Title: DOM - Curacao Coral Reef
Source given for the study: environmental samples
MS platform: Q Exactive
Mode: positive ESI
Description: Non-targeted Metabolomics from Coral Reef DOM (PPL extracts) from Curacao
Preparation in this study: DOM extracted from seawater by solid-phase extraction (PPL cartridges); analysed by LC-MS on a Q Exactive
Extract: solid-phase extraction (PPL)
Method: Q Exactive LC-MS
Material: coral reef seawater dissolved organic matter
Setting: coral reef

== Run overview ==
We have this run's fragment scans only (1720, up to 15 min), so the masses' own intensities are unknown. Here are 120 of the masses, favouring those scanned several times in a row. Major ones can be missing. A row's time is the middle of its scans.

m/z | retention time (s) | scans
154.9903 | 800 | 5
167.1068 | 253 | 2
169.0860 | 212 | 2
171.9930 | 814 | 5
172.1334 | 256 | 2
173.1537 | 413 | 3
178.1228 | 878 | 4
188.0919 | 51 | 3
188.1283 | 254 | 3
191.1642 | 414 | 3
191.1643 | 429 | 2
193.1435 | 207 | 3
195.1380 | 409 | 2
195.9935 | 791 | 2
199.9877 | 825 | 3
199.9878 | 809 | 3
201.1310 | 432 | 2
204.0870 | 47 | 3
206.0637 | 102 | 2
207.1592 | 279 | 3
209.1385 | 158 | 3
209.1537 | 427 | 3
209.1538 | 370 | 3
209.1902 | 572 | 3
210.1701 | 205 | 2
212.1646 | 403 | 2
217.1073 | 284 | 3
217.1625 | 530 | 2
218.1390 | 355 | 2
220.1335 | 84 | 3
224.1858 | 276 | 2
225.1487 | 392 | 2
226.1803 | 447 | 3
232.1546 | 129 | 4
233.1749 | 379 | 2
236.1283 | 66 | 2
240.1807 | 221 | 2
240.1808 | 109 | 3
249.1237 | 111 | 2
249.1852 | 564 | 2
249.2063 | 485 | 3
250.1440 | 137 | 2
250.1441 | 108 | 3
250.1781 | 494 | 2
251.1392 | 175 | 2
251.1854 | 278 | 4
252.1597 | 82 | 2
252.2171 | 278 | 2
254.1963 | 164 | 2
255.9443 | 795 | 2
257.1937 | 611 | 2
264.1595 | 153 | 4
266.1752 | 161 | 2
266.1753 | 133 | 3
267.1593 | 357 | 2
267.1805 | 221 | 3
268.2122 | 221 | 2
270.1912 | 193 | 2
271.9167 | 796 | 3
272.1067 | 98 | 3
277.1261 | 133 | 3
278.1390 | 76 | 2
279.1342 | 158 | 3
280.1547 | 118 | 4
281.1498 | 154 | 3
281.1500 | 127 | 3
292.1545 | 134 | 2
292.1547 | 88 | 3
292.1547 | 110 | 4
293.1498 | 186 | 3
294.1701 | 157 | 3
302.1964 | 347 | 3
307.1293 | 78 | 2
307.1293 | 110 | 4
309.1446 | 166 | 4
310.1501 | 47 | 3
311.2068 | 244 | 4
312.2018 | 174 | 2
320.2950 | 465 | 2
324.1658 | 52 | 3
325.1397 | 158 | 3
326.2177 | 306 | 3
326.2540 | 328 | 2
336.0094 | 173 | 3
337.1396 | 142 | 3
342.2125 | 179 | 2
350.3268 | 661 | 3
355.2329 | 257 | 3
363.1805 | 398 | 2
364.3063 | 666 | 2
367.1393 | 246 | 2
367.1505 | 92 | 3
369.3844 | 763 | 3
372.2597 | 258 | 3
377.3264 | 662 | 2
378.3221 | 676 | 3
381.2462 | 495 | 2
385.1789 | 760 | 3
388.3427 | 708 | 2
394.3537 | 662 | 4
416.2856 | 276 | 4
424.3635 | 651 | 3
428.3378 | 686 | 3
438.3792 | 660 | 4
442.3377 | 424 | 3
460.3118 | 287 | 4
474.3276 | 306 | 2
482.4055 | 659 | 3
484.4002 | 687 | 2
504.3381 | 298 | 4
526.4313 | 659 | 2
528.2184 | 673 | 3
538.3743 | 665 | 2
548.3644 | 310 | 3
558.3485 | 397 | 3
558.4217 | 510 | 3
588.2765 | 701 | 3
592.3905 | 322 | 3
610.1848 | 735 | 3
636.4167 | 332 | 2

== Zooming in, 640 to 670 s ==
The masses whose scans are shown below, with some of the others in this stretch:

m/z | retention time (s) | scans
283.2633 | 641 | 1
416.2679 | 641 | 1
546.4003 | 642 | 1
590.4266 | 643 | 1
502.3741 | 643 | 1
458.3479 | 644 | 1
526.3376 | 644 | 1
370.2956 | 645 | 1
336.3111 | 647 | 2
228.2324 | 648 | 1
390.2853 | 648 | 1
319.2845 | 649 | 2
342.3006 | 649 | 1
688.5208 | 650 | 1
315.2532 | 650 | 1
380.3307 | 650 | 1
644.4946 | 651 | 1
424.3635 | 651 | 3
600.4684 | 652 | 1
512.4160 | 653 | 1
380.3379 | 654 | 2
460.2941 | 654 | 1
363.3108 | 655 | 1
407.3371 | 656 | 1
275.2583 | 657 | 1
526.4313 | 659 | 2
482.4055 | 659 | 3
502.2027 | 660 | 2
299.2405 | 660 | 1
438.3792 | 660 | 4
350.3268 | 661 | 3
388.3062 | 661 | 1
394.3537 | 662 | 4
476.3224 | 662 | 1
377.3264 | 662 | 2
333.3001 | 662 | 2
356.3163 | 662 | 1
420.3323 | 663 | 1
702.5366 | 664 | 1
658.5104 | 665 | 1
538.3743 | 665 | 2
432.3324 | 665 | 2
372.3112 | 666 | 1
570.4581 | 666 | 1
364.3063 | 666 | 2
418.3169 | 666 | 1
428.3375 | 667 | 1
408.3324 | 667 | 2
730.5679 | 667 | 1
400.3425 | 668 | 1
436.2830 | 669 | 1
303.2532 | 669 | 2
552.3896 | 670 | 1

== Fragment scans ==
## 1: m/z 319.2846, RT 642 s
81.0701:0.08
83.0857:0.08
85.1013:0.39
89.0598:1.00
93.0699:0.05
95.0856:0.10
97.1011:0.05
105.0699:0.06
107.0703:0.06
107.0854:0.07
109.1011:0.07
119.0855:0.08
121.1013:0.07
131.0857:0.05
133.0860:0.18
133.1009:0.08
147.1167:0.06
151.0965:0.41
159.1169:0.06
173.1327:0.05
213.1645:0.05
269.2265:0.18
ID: Likely Triethylene Glycol Monododecyl Ether, CCCCCCCCCCCCOCCOCCOCCO or a close isomer (C18H38O4, [M+H]+).

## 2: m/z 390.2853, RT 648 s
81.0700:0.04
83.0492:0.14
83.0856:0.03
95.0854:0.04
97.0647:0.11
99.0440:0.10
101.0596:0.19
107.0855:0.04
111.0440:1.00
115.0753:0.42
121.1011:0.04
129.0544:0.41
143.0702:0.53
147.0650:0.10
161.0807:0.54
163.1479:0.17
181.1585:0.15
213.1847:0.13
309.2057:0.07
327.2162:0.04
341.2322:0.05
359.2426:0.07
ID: Likely formula C20H36O6 ([M+NH4]+, ion C20H40NO6+).

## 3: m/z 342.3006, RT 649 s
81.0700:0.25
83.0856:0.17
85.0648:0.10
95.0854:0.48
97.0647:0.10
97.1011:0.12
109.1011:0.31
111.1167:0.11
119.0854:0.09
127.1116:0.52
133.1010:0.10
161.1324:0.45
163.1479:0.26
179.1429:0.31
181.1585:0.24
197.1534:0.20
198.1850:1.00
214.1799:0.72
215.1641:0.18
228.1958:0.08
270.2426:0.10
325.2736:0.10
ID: Ion formula C20H40NO3+; adduct and structure open.

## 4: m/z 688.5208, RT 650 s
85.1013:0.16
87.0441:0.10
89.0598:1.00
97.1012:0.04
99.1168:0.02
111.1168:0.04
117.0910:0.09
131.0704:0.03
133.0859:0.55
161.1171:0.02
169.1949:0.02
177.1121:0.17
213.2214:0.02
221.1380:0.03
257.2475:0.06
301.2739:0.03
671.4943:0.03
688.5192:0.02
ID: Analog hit: Polidocanol | CCCCCCCCCCCCOCCOCCOCCOCCOCCOCCOCCOCCOCCO | [M+NH4]+ | delta +88.0524 | +C4H8O2. Formula C34H70O12, [M+NH4]+. The formula is firmer than the structure.

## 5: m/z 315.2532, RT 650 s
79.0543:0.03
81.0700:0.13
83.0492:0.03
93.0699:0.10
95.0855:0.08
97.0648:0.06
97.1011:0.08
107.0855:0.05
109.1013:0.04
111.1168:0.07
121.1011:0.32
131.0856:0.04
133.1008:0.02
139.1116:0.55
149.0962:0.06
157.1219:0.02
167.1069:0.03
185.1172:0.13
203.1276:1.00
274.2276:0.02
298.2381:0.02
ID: [M+H]+ of Dibutyl sebacate (C18H34O4); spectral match. CCCCOC(=O)CCCCCCCCC(=O)OCCCC Isomers are not excluded.

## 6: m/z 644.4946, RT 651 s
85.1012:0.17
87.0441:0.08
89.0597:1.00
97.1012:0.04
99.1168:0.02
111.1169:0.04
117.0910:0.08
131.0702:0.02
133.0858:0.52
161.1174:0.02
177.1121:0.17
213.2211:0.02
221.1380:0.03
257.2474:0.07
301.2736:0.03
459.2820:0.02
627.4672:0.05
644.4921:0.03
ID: Level 3: related to the [M+NH4]+ ion of Polidocanol, CCCCCCCCCCCCOCCOCCOCCOCCOCCOCCOCCOCCOCCO, with +C2H4O (+44.0262 Da). Ion C32H70NO11+, neutral C32H66O11. The link is tentative.

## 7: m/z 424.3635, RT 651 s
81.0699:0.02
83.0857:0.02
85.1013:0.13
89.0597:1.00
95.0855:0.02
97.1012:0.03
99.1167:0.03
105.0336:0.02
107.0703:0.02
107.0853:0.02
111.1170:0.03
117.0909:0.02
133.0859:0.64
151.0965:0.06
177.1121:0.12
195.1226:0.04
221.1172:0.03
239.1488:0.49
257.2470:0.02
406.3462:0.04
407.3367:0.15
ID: Likely Laureth-5, CCCCCCCCCCCCOCCOCCOCCOCCOCCO or a close isomer (C22H46O6, [M+NH4]+). Likely class: Organooxygen compounds.

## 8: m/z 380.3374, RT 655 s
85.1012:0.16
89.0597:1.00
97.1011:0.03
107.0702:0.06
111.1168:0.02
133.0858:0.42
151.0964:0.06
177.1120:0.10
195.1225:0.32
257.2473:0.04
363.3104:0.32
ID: Likely 3,6,9,12-Tetraoxatetracosan-1-ol, CCCCCCCCCCCCOCCOCCOCCOCCO or a close isomer (C20H42O5, [M+NH4]+).

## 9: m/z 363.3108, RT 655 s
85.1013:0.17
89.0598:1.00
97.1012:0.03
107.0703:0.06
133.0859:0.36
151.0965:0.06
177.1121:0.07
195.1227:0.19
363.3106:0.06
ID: Appears at about the same time as scan 8, and the two masses fit one molecule, C20H42O5, as [M+NH4]+ there and [M+H]+ here. So this ion is probably C20H43O5+.

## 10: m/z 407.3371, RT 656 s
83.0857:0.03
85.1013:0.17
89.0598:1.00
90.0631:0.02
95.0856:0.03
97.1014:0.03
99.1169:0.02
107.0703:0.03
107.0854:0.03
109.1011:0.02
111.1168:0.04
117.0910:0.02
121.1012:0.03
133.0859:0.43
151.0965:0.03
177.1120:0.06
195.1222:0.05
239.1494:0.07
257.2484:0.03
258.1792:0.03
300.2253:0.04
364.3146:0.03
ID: Comes out with scan 7, and together they fit one molecule, C22H46O6, as [M+NH4]+ there and [M+H]+ here. C22H46O6, [M+H]+: Laureth-5 or an isomer (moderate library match). CCCCCCCCCCCCOCCOCCOCCOCCOCCO The spectrum does not place double bonds or branches. Class: Organic oxygen compounds > Organooxygen compounds.

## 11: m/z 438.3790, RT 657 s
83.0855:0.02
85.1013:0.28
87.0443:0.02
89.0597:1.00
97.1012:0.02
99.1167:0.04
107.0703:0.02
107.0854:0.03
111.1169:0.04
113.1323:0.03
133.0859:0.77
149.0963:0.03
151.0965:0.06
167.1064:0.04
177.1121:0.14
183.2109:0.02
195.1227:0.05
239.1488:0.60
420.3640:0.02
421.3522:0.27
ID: Likely formula C23H48O6 ([M+NH4]+, ion C23H52NO6+). Likely class: Organooxygen compounds.

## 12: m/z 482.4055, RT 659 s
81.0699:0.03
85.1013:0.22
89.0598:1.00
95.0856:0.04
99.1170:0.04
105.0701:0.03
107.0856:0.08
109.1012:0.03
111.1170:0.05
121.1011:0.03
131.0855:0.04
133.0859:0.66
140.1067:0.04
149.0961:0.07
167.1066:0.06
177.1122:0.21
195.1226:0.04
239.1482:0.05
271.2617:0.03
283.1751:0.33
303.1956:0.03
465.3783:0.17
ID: Likely formula C25H52O7 ([M+NH4]+, ion C25H56NO7+). Likely class: Organooxygen compounds.

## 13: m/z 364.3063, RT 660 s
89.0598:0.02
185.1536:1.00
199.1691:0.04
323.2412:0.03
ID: Likely formula C19H38O5 ([M+NH4]+, ion C19H42NO5+). Likely class: Fatty Acyls.
Possible structures for C19H38O5 [M+NH4]+ (probability):
- 2-[2-(2-butoxyethoxy)ethoxy]ethyl nonanoate, CCCCCCCCC(=O)OCCOCCOCCOCCCC 0.39
- none of these 0.61

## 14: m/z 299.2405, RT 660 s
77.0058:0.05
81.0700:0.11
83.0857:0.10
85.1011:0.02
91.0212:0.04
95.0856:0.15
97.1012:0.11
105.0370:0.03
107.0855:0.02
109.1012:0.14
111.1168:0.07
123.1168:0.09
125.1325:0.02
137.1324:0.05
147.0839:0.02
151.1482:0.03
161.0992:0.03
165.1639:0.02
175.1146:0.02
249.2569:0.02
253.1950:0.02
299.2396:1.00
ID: Likely formula C18H34OS ([M+H]+, ion C18H35OS+).

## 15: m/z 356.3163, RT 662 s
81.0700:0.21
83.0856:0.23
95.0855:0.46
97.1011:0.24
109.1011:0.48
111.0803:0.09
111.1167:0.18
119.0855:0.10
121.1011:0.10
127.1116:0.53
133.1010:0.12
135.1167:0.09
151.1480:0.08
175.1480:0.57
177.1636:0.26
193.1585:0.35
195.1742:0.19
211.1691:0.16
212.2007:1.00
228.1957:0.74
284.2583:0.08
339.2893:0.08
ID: Ion formula C21H42NO3+; adduct and structure open.

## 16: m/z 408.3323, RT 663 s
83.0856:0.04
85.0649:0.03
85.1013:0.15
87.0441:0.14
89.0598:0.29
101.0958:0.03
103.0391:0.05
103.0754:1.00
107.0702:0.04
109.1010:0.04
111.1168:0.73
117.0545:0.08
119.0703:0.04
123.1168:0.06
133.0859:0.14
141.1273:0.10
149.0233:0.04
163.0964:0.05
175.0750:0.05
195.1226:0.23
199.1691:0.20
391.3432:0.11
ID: Ion formula probably C21H46NO6+.

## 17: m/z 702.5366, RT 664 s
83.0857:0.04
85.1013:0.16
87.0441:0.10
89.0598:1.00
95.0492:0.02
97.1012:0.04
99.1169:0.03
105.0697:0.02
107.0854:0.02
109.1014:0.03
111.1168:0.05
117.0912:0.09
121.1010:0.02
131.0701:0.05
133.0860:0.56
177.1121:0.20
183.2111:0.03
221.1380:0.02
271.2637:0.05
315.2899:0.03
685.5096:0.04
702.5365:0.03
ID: Likely formula C35H72O12 ([M+NH4]+, ion C35H76NO12+).
Possible structures for C35H72O12 [M+NH4]+ (probability):
- CCCCCCCCCCCCCOCCOCCOCCOCCOCCOCCOCCOCCOCCOCCOCCO 0.47
- CC(C)CCCCCCCCCCOCCOCCOCCOCCOCCOCCOCCOCCOCCOCCOCCO 0.04
- none of these 0.49

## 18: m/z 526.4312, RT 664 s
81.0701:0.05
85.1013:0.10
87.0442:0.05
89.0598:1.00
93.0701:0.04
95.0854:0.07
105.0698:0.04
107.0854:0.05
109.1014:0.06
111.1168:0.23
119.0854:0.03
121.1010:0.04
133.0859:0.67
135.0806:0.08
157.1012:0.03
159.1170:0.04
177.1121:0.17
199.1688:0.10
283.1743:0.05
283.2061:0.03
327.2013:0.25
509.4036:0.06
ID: Likely formula C27H56O8 ([M+NH4]+, ion C27H60NO8+). Likely class: Organooxygen compounds.
Possible structures for C27H56O8 [M+NH4]+ (probability):
- CCCCCCCCCCCCCOCCOCCOCCOCCOCCOCCOCCO 0.19
- CCCCCCCCCCCC(C)OCCOCCOCCOCCOCCOCCOCCO (in silico) 0.10
- none of these 0.71

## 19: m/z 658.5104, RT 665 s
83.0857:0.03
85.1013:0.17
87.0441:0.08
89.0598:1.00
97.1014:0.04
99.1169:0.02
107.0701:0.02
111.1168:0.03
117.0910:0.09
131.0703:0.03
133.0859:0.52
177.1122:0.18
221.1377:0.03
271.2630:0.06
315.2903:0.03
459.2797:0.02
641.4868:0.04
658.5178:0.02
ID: Tentatively C13-Alcohol-10-ethoxylate, CCCCCCCCCCCCCOCCOCCOCCOCCOCCOCCOCCOCCOCCOCCO or a related isomer (C33H68O11, [M+NH4]+). Likely class: Organooxygen compounds.
Possible structures for C33H68O11 [M+NH4]+ (probability):
- C13-Alcohol-10-ethoxylate, CCCCCCCCCCCCCOCCOCCOCCOCCOCCOCCOCCOCCOCCOCCO 0.41
- CC(C)CCCCCCCCCCOCCOCCOCCOCCOCCOCCOCCOCCOCCOCCO 0.05
- none of these 0.54

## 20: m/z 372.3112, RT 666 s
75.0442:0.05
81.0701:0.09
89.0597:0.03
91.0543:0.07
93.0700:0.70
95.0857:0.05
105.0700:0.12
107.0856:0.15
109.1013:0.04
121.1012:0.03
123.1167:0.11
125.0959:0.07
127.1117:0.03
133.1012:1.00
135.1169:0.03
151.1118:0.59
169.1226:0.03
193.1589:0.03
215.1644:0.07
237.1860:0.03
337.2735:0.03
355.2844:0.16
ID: Likely formula C21H38O4 ([M+NH4]+, ion C21H42NO4+).

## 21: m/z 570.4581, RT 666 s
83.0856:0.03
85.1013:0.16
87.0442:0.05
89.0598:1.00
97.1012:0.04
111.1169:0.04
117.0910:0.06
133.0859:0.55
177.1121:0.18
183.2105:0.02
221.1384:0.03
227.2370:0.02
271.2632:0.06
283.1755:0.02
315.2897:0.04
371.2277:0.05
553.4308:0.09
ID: Likely formula C29H60O9 ([M+NH4]+, ion C29H64NO9+). Likely class: Organooxygen compounds.
Possible structures for C29H60O9 [M+NH4]+ (probability):
- CCCCCCCCCCCCCOCCOCCOCCOCCOCCOCCOCCOCCO 0.24
- CCCCCCCCCCCCOCCOCCOCCOCCOCCOCCOCCOCCOC 0.04
- CC(C)CCCCCCCCCCOCCOCCOCCOCCOCCOCCOCCOCCO 0.03
- none of these 0.69

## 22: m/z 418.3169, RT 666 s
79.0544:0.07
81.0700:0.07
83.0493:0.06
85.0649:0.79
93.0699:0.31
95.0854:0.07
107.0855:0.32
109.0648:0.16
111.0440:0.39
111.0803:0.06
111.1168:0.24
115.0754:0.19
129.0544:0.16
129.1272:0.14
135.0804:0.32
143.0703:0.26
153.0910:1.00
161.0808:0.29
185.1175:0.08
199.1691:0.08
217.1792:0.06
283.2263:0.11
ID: Likely formula C22H40O6 ([M+NH4]+, ion C22H44NO6+).

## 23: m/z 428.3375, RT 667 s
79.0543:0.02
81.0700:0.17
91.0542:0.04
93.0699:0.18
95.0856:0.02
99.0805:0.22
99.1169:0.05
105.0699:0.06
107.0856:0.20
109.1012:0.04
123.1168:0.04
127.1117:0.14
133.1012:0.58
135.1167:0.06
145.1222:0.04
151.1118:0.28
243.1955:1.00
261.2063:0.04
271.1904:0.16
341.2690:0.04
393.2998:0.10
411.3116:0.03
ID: Likely formula C24H42O5 ([M+NH4]+, ion C24H46NO5+).

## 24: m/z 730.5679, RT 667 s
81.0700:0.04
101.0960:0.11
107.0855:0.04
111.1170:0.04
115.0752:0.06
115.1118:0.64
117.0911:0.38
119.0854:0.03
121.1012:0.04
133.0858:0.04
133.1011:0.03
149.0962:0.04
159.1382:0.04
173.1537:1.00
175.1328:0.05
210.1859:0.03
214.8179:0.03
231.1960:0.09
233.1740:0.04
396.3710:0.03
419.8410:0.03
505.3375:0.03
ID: Likely formula C37H76O12 ([M+NH4]+, ion C37H80NO12+). Likely class: Organooxygen compounds.
Possible structures for C37H76O12 [M+NH4]+ (probability):
- CCCCOCC(C)OCC(C)OCC(C)OCC(C)OCC(C)OCC(C)OCC(C)OCC(C)OCC(C)OCC(C)OCC(C)O 0.38
- CCCCOC(C)COC(C)COC(C)COC(C)COC(C)COC(C)COC(C)COC(C)COC(C)COC(C)COC(C)CO 0.13
- CCCCOCCCOCCCOCCCOCCCOCCCOCCCOCCCOCCCOCCCOCCCOCCCO 0.03
- none of these 0.46

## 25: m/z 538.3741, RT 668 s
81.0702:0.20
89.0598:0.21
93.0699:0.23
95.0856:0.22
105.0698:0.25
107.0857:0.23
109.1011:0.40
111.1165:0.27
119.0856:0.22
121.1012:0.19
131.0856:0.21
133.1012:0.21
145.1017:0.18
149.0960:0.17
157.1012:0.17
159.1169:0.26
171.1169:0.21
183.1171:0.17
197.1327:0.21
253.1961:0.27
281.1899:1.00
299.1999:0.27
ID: Likely formula C30H48O7 ([M+NH4]+, ion C30H52NO7+).

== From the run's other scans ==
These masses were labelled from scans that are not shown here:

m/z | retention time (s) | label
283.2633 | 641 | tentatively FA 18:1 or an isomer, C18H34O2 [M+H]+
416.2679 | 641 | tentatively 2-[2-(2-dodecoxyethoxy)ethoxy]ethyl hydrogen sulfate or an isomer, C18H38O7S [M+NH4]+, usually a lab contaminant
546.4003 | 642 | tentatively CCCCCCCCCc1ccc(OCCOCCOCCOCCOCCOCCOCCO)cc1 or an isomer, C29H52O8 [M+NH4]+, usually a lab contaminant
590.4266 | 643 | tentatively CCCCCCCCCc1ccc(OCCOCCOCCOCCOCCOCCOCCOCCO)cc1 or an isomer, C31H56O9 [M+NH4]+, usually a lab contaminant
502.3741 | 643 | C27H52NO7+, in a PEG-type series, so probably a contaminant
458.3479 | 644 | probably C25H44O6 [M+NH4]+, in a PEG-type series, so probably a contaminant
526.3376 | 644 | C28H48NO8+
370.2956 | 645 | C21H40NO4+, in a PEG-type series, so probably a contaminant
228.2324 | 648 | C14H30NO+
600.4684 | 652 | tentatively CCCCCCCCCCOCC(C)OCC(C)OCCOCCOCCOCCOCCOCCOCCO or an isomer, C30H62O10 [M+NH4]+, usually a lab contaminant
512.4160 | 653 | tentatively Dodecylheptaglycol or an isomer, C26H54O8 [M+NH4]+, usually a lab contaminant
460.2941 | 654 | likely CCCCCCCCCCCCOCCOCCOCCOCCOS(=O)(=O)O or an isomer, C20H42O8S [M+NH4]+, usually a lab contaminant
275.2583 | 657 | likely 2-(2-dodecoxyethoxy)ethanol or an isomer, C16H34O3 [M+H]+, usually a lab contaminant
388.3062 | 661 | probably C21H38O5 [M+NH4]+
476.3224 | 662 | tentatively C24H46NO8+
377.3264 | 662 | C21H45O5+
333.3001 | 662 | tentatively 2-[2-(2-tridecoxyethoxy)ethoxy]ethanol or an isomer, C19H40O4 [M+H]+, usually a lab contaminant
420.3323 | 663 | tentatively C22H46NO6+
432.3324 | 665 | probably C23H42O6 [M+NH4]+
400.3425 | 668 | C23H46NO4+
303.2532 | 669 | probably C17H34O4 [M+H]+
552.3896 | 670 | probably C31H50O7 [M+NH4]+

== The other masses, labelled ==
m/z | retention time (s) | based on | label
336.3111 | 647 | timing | probably [M+NH4]+ of the molecule that gives 319.2845 (likely Triethylene Glycol Monododecyl Ether or an isomer), usually a lab contaminant
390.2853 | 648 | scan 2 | probably C20H36O6 [M+NH4]+
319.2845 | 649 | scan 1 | likely Triethylene Glycol Monododecyl Ether or an isomer, C18H38O4 [M+H]+, usually a lab contaminant
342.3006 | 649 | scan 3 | C20H40NO3+
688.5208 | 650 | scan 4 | probably C34H70O12 [M+NH4]+, in a PEG-type series, so probably a contaminant
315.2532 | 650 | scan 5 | putatively Dibutyl sebacate, C18H34O4 [M+H]+, usually a lab contaminant
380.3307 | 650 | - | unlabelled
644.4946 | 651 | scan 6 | probably C32H66O11 [M+NH4]+, in a PEG-type series, so probably a contaminant
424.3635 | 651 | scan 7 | likely Laureth-5 or an isomer, C22H46O6 [M+NH4]+, usually a lab contaminant
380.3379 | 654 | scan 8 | likely 3,6,9,12-Tetraoxatetracosan-1-ol or an isomer, C20H42O5 [M+NH4]+, usually a lab contaminant
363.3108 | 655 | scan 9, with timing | probably [M+H]+ of the molecule that gives 380.3379 (likely 3,6,9,12-Tetraoxatetracosan-1-ol or an isomer), usually a lab contaminant
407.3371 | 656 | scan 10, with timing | probably [M+H]+ of the molecule that gives 424.3635 (likely Laureth-5 or an isomer), usually a lab contaminant
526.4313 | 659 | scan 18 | probably C27H56O8 [M+NH4]+, in a PEG-type series, so probably a contaminant
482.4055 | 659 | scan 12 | probably C25H52O7 [M+NH4]+, in a PEG-type series, so probably a contaminant
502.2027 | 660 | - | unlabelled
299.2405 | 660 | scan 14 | probably C18H34OS [M+H]+
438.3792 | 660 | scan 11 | probably C23H48O6 [M+NH4]+, in a PEG-type series, so probably a contaminant
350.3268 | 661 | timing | probably [M+NH4]+ of the molecule that gives 333.3001 (tentatively 2-[2-(2-tridecoxyethoxy)ethoxy]ethanol or an isomer), usually a lab contaminant
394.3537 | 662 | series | likely a PEG-type polymer or detergent, one of a series with steps of C2H4O
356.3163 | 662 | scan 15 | C21H42NO3+
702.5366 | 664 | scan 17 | probably C35H72O12 [M+NH4]+
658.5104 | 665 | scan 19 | tentatively C13-Alcohol-10-ethoxylate or an isomer, C33H68O11 [M+NH4]+, usually a lab contaminant
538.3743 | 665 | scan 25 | probably C30H48O7 [M+NH4]+
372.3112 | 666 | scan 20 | probably C21H38O4 [M+NH4]+
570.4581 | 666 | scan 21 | probably C29H60O9 [M+NH4]+, in a PEG-type series, so probably a contaminant
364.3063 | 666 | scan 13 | probably C19H38O5 [M+NH4]+
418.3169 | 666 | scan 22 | probably C22H40O6 [M+NH4]+
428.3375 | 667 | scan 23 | probably C24H42O5 [M+NH4]+
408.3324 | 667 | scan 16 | tentatively C21H46NO6+
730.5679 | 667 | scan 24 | probably C37H76O12 [M+NH4]+, in a PEG-type series, so probably a contaminant
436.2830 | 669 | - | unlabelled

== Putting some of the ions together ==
- At 649 s, 2 masses probably come from one molecule, likely Triethylene Glycol Monododecyl Ether or an isomer (C18H38O4), usually a lab contaminant: 319.2845 [M+H]+ and 336.3111 [M+NH4]+.
- At 651 s, 2 masses probably come from one molecule, likely Laureth-5 or an isomer (C22H46O6), usually a lab contaminant: 424.3635 [M+NH4]+ and 407.3371 [M+H]+.
- At 654 s, 2 masses probably come from one molecule, likely 3,6,9,12-Tetraoxatetracosan-1-ol or an isomer (C20H42O5), usually a lab contaminant: 380.3379 [M+NH4]+ and 363.3108 [M+H]+.
- At 662 s, 2 masses probably come from one molecule, tentatively 2-[2-(2-tridecoxyethoxy)ethoxy]ethanol or an isomer (C19H40O4), usually a lab contaminant: 333.3001 [M+H]+ and 350.3268 [M+NH4]+.